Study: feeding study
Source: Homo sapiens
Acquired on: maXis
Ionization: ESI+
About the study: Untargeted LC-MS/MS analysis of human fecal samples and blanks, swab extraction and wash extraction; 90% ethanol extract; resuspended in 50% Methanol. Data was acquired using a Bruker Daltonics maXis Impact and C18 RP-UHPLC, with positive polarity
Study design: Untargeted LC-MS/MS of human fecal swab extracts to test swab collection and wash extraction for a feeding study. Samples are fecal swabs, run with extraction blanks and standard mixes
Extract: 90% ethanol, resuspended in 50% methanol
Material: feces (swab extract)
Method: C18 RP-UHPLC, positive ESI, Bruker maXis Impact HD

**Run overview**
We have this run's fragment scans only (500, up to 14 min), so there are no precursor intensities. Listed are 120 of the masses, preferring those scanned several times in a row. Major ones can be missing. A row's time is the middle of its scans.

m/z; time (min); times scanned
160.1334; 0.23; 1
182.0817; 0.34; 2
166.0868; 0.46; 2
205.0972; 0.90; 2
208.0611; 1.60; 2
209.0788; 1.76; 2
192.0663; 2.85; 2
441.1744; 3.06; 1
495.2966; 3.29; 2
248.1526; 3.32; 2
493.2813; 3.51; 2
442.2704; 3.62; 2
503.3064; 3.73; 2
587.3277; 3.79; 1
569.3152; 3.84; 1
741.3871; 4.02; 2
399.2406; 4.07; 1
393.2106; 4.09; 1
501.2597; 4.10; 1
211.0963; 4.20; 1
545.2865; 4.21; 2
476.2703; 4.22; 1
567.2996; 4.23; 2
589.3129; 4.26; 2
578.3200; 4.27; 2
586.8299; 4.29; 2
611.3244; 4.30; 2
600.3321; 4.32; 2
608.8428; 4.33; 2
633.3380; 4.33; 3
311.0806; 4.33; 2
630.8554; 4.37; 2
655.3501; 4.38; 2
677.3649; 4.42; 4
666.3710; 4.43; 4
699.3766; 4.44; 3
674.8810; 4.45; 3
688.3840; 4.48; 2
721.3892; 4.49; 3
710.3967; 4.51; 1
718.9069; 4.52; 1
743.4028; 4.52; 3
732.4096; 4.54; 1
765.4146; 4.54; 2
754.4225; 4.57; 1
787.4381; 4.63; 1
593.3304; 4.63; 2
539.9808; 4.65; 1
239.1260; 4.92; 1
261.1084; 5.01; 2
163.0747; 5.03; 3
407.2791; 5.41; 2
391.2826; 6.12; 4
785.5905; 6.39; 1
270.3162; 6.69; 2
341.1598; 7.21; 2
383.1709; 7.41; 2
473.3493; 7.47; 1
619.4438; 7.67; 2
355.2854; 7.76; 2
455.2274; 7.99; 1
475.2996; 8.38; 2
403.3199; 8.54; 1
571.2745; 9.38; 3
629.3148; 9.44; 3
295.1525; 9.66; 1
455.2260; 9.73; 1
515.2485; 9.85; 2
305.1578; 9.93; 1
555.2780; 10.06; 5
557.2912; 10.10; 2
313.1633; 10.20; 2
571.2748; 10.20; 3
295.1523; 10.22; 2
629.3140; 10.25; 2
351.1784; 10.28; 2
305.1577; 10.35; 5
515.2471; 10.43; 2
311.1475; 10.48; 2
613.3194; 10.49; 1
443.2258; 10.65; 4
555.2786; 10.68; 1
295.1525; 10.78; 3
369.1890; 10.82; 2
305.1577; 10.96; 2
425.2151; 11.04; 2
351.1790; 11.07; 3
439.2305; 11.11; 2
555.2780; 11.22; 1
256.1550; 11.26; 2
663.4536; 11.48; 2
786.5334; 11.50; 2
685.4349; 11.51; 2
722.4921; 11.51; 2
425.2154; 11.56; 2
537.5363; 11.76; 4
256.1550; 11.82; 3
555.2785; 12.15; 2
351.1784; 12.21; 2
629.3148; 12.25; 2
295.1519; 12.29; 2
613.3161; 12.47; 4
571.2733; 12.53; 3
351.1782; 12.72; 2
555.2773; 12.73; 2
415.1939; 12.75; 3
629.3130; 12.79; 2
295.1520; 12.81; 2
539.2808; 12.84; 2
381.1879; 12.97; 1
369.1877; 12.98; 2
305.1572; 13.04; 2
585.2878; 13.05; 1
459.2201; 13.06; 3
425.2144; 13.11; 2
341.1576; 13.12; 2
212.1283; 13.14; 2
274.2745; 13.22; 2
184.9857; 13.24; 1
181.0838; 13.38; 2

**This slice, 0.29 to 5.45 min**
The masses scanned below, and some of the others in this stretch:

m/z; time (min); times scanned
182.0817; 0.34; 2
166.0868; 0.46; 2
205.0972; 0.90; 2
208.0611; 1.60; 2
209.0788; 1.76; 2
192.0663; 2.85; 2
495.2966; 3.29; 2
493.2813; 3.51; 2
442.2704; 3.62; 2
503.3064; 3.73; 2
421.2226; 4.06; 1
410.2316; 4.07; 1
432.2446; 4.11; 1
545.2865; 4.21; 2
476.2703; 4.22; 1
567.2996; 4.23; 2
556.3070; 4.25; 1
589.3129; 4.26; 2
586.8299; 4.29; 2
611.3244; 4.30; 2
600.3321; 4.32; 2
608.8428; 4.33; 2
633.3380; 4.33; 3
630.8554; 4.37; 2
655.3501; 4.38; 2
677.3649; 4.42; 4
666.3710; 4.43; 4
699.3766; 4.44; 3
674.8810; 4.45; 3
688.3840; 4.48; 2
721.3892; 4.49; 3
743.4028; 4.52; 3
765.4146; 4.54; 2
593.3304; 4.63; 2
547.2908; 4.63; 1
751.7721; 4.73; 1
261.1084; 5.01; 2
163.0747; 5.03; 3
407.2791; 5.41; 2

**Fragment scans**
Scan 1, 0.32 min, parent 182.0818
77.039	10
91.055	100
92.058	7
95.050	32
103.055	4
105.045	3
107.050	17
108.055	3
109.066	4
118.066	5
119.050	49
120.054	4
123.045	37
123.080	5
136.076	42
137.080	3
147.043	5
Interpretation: [M+H]+, C9H11NO3, NC(Cc1ccc(O)cc1)C(=O)O, Tyrosine [level 2].
Peak assignments: 147.043: C9H7O2+ loss of H2O + NH3 | 136.076: C8H10NO+ tyrosine immonium | 119.050: C8H7O+ loss of CH5NO2 | 109.066: C7H9O+ loss of C2H3NO2 | 107.050: C7H7O+ hydroxybenzyl | 95.050: C6H7O+ loss of C3H5NO2 | 91.055: C7H7+ benzyl/tropylium | 77.039: C6H5+ phenyl

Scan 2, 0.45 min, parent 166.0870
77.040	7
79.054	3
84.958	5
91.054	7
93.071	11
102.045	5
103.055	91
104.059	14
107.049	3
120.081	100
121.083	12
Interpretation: Level 2: Phenylalanine | C9H11NO2 | [M+H]+ | NC(Cc1ccccc1)C(=O)O.
Peak assignments: 120.081: C8H10N+ phenylalanine immonium | 107.049: C7H7O+ loss of C2H5NO | 103.055: C8H7+ loss of CH5NO2 | 93.071: C7H9+ loss of C2H3NO2 | 91.054: C7H7+ benzyl/tropylium | 79.054: C6H7+ loss of C3H5NO2

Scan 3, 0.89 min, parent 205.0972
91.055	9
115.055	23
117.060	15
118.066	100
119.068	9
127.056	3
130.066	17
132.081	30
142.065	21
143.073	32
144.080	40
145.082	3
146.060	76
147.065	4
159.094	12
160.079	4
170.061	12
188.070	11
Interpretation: Neutral formula C11H12N2O2 ([M+H]+); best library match Tryptophan, SMILES NC(Cc1c[nH]c2ccccc12)C(=O)O.
Peak assignments: 188.070: C11H10NO2+ loss of NH3 | 170.061: C11H8NO+ loss of H2O + NH3 | 146.060: C9H8NO+ loss of C2H5NO | 144.080: C10H10N+ loss of CH3NO2 | 142.065: C10H8N+ loss of CH5NO2 | 132.081: C9H10N+ loss of C2H3NO2 | 130.066: C9H8N+ indolylmethyl (quinolinium) | 127.056: C10H7+ loss of CH6N2O2 | 118.066: C8H8N+ loss of C3H5NO2 | 115.055: C9H7+ loss of C2H6N2O2 | 91.055: C7H7+ loss of C4H6N2O2

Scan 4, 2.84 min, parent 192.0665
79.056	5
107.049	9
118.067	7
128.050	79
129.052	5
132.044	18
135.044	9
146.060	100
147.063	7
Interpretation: [M+H]+, C10H9NO3, O=C(O)CC1C(O)=Nc2ccccc21, (2-oxo-2,3-dihydro-1H-indol-3-yl)acetic acid [level 2].
Peak assignments: 146.060: C9H8NO+ loss of CH2O2 | 132.044: C8H6NO+ loss of C2H4O2 | 128.050: C9H6N+ loss of CH2O2 + H2O | 118.067: C8H8N+ loss of C2H2O3

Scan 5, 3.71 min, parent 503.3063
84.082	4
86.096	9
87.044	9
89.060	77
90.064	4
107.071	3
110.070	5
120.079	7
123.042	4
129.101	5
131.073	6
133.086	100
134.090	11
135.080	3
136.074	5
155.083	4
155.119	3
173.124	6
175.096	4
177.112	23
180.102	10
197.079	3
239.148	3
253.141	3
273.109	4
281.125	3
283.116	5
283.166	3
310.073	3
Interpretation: C22H46O12, seen as [M+H]+; assigned to undecaethylene glycol, OCCOCCOCCOCCOCCOCCOCCOCCOCCOCCOCCO. Estimated probability 0.92. Likely class: Organooxygen compounds.
Structure candidates for C22H46O12 [M+H]+, most likely first: undecaethylene glycol, OCCOCCOCCOCCOCCOCCOCCOCCOCCOCCOCCO, p=0.92 | none of these, p=0.08
Peak assignments: 177.112: C8H17O4+ | 133.086: C6H13O3+ | 89.060: C4H9O2+ | 87.044: C4H7O2+

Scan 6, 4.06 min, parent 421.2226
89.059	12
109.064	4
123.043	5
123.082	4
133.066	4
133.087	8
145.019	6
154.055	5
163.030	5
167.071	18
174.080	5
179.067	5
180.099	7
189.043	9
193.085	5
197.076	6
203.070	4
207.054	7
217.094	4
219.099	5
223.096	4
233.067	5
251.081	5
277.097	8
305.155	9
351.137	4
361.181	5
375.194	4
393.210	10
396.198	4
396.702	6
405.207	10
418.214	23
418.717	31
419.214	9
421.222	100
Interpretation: By mass alone: 89.059 C4H9O2+. Often a marker: 89.059 (polyethylene glycol unit); isomers are possible.

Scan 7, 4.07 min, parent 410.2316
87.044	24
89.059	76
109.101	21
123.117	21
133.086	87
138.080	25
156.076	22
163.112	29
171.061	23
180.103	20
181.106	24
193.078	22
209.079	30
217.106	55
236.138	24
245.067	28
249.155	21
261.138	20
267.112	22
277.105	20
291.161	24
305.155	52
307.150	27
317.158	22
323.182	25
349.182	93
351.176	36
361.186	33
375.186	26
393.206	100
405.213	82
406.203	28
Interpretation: Losses from the precursor: NH3 to 393.206. By mass alone: 123.117 C9H15+, 89.059 C4H9O2+, 87.044 C4H7O2+. Often a marker: 89.059 (polyethylene glycol unit); isomers are possible. Tentative formulas, best first: C17H36N3O6S+, score 0.44.

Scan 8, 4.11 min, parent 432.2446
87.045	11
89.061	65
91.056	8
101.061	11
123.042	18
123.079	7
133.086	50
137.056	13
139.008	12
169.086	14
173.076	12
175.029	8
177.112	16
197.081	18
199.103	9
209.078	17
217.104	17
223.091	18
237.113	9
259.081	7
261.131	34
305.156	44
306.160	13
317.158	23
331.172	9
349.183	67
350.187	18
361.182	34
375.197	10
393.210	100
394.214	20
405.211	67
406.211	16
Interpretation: By mass alone: 89.061 C4H9O2+, 87.045 C4H7O2+. Often a marker: 89.061 (polyethylene glycol unit); isomers are possible.

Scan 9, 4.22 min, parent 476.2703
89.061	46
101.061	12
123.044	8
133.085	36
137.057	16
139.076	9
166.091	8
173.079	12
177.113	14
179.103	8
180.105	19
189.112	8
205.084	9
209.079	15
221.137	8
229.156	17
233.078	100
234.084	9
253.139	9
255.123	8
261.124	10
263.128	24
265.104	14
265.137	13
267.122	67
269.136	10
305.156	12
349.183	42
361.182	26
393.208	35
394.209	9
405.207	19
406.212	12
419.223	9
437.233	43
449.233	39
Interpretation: Best ion formula, uncertain: C20H38N5O8+. This spectrum alone may not be enough to confirm it. Estimated probability 0.66.
Peak assignments: 406.212: C19H28N5O5+ | 349.183: C16H29O8+ loss of C4H9N5 | 265.104: C9H17N2O7+ | 261.124: C14H17N2O3+ | 253.139: C9H21N2O6+ | 233.078: C8H13N2O6+ | 229.156: C11H21N2O3+ | 179.103: C6H15N2O4+ | 139.076: C8H11O2+ | 101.061: C5H9O2+ | 89.061: C4H9O2+

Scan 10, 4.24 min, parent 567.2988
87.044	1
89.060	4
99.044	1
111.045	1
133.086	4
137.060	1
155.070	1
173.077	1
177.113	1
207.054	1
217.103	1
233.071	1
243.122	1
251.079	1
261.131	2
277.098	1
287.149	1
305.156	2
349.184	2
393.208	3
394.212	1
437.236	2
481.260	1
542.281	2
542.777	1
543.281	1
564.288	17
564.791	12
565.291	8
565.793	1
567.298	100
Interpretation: By mass alone: 89.060 C4H9O2+, 87.044 C4H7O2+. Often a marker: 89.060 (polyethylene glycol unit); isomers are possible.

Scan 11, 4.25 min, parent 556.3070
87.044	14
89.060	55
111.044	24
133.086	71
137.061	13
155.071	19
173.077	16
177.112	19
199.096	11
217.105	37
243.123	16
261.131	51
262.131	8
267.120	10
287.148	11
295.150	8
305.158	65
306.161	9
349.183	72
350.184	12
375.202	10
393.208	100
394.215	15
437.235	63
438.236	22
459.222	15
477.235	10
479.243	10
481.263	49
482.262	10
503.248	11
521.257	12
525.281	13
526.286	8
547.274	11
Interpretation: By mass alone: 89.060 C4H9O2+, 87.044 C4H7O2+. Often a marker: 89.060 (polyethylene glycol unit); isomers are possible.

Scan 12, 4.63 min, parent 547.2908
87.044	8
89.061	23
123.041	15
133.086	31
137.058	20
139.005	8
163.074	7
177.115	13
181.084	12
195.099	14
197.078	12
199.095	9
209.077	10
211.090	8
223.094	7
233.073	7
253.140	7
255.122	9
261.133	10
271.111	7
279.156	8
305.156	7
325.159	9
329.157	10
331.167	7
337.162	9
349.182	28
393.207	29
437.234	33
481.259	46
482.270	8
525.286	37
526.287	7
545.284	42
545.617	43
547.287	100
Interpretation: By mass alone: 89.061 C4H9O2+, 87.044 C4H7O2+. Often a marker: 89.061 (polyethylene glycol unit); isomers are possible.

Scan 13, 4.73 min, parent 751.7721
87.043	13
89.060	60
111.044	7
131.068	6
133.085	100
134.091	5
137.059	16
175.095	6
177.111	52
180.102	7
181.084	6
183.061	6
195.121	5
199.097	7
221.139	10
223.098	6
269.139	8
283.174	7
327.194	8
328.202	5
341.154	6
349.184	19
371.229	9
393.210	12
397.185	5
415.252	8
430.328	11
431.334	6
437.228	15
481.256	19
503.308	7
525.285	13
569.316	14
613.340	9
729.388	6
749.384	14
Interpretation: By mass alone: 89.060 C4H9O2+, 87.043 C4H7O2+. Often a marker: 89.060 (polyethylene glycol unit); isomers are possible.

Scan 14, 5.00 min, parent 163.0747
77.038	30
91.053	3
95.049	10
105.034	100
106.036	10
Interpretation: The ion is C10H11O2+. Estimated probability 1.00.
Structure candidates, most likely first: Allyl benzoate, C=CCOC(=O)c1ccccc1 as [M+H]+, p=0.20 | Benzoylacetone, CC(=O)CC(=O)c1ccccc1 as [M+H]+, p=0.11 | 3-hydroxypropyl benzoate, O=C(OCCCO)c1ccccc1 as [M+H-H2O]+, p=0.06 | none of these, p=0.63
Peak assignments: 105.034: C7H5O+ loss of C3H6O | 95.049: C6H7O+ loss of C4H4O | 77.038: C6H5+ loss of C4H6O2

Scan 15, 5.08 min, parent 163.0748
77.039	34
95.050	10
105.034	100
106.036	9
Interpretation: C10H11O2+; most likely C10H10O2 as [M+H]+. No structure assigned. Estimated probability 0.98.
Structure candidates for C10H10O2 [M+H]+, most likely first: Benzoylacetone, CC(=O)CC(=O)c1ccccc1, p=0.39 | 1-(7-methoxycyclohepta-1,3,4,6-tetraen-1-yl)ethanone, COC1=CC=C=CC=C1C(C)=O, p=0.11 | cyclopropyl benzoate, O=C(OC1CC1)c1ccccc1, p=0.06 | Allyl benzoate, C=CCOC(=O)c1ccccc1, p=0.05 | none of these, p=0.39
Peak assignments: 105.034: C7H5O+ loss of C3H6O | 95.050: C6H7O+ loss of C4H4O | 77.039: C6H5+ loss of C4H6O2

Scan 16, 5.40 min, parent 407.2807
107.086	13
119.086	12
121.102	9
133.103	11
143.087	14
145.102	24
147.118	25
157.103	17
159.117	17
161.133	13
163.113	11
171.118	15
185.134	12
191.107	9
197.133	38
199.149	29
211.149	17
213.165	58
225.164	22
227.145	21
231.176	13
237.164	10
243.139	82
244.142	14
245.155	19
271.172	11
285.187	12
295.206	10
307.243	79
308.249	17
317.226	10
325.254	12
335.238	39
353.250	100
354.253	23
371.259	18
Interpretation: Putatively 3-alpha-7-beta-12-keto (C24H38O5, [M+H]+): CC(CCC(=O)O)C1CCC2C3C(O)CC4CC(O)CCC4(C)C3CC(=O)C12C.
Peak assignments: 371.259: C24H35O3+ loss of 2 H2O | 353.250: C24H33O2+ loss of 3 H2O | 335.238: C24H31O+ | 325.254: C23H33O+ | 317.226: C24H29+ | 307.243: C23H31+ | 295.206: C21H27O+ | 245.155: C16H21O2+ loss of C8H18O3 | 231.176: C16H23O+ loss of C8H16O4 | 213.165: C16H21+ loss of C8H18O5 | 211.149: C16H19+ | 199.149: C15H19+ | 197.133: C15H17+ | 191.107: C12H15O2+ | 185.134: C14H17+ | 171.118: C13H15+ | 163.113: C11H15O+ | 161.133: C12H17+ | 159.117: C12H15+ | 157.103: C12H13+ | 147.118: C11H15+ | 145.102: C11H13+ | 143.087: C11H11+ | 133.103: C10H13+ | 121.102: C9H13+ | 119.086: C9H11+ | 107.086: C8H11+

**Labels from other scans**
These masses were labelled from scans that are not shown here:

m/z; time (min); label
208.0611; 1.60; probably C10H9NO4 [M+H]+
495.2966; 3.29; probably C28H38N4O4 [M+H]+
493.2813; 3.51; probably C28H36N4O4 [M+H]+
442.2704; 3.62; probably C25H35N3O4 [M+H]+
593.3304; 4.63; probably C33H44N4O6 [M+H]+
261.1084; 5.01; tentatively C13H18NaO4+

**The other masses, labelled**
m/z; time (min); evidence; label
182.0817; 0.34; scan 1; putatively Tyrosine, C9H11NO3 [M+H]+
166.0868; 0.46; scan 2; putatively Phenylalanine, C9H11NO2 [M+H]+
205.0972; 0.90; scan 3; putatively Tryptophan, C11H12N2O2 [M+H]+
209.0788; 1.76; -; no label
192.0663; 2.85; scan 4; putatively (2-oxo-2,3-dihydro-1H-indol-3-yl)acetic acid, C10H9NO3 [M+H]+
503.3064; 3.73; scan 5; undecaethylene glycol, C22H46O12 [M+H]+, usually a lab contaminant
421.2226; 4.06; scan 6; no label
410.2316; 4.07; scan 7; no label
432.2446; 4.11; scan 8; no label
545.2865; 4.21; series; likely a PEG-type polymer or detergent, one of a series 44.026 Da apart in neutral mass
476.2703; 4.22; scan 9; tentatively C20H38N5O8+
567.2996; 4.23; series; likely a PEG-type polymer or detergent, one of a series 44.026 Da apart in neutral mass
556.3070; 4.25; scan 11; no label
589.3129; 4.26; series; likely a PEG-type polymer or detergent, one of a series 44.026 Da apart in neutral mass
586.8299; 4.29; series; likely a PEG-type polymer or detergent, one of a series 44.026 Da apart in neutral mass
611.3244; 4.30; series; likely a PEG-type polymer or detergent, one of a series 44.026 Da apart in neutral mass
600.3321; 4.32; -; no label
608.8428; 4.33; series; likely a PEG-type polymer or detergent, one of a series 44.026 Da apart in neutral mass
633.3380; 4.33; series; likely a PEG-type polymer or detergent, one of a series 44.026 Da apart in neutral mass
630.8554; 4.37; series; likely a PEG-type polymer or detergent, one of a series 44.026 Da apart in neutral mass
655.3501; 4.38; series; likely a PEG-type polymer or detergent, one of a series 44.026 Da apart in neutral mass
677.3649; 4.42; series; likely a PEG-type polymer or detergent, one of a series 44.026 Da apart in neutral mass
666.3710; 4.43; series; likely a PEG-type polymer or detergent, one of a series 44.026 Da apart in neutral mass
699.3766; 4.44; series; likely a PEG-type polymer or detergent, one of a series 44.026 Da apart in neutral mass
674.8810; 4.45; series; likely a PEG-type polymer or detergent, one of a series 44.026 Da apart in neutral mass
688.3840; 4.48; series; likely a PEG-type polymer or detergent, one of a series 44.026 Da apart in neutral mass
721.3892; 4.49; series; likely a PEG-type polymer or detergent, one of a series 44.026 Da apart in neutral mass
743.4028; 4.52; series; likely a PEG-type polymer or detergent, one of a series 44.026 Da apart in neutral mass
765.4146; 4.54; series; likely a PEG-type polymer or detergent, one of a series 44.026 Da apart in neutral mass
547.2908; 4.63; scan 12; no label
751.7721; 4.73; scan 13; no label
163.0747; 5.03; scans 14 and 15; probably C10H10O2 [M+H]+
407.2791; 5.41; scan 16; putatively 3-alpha-7-beta-12-keto, C24H38O5 [M+H]+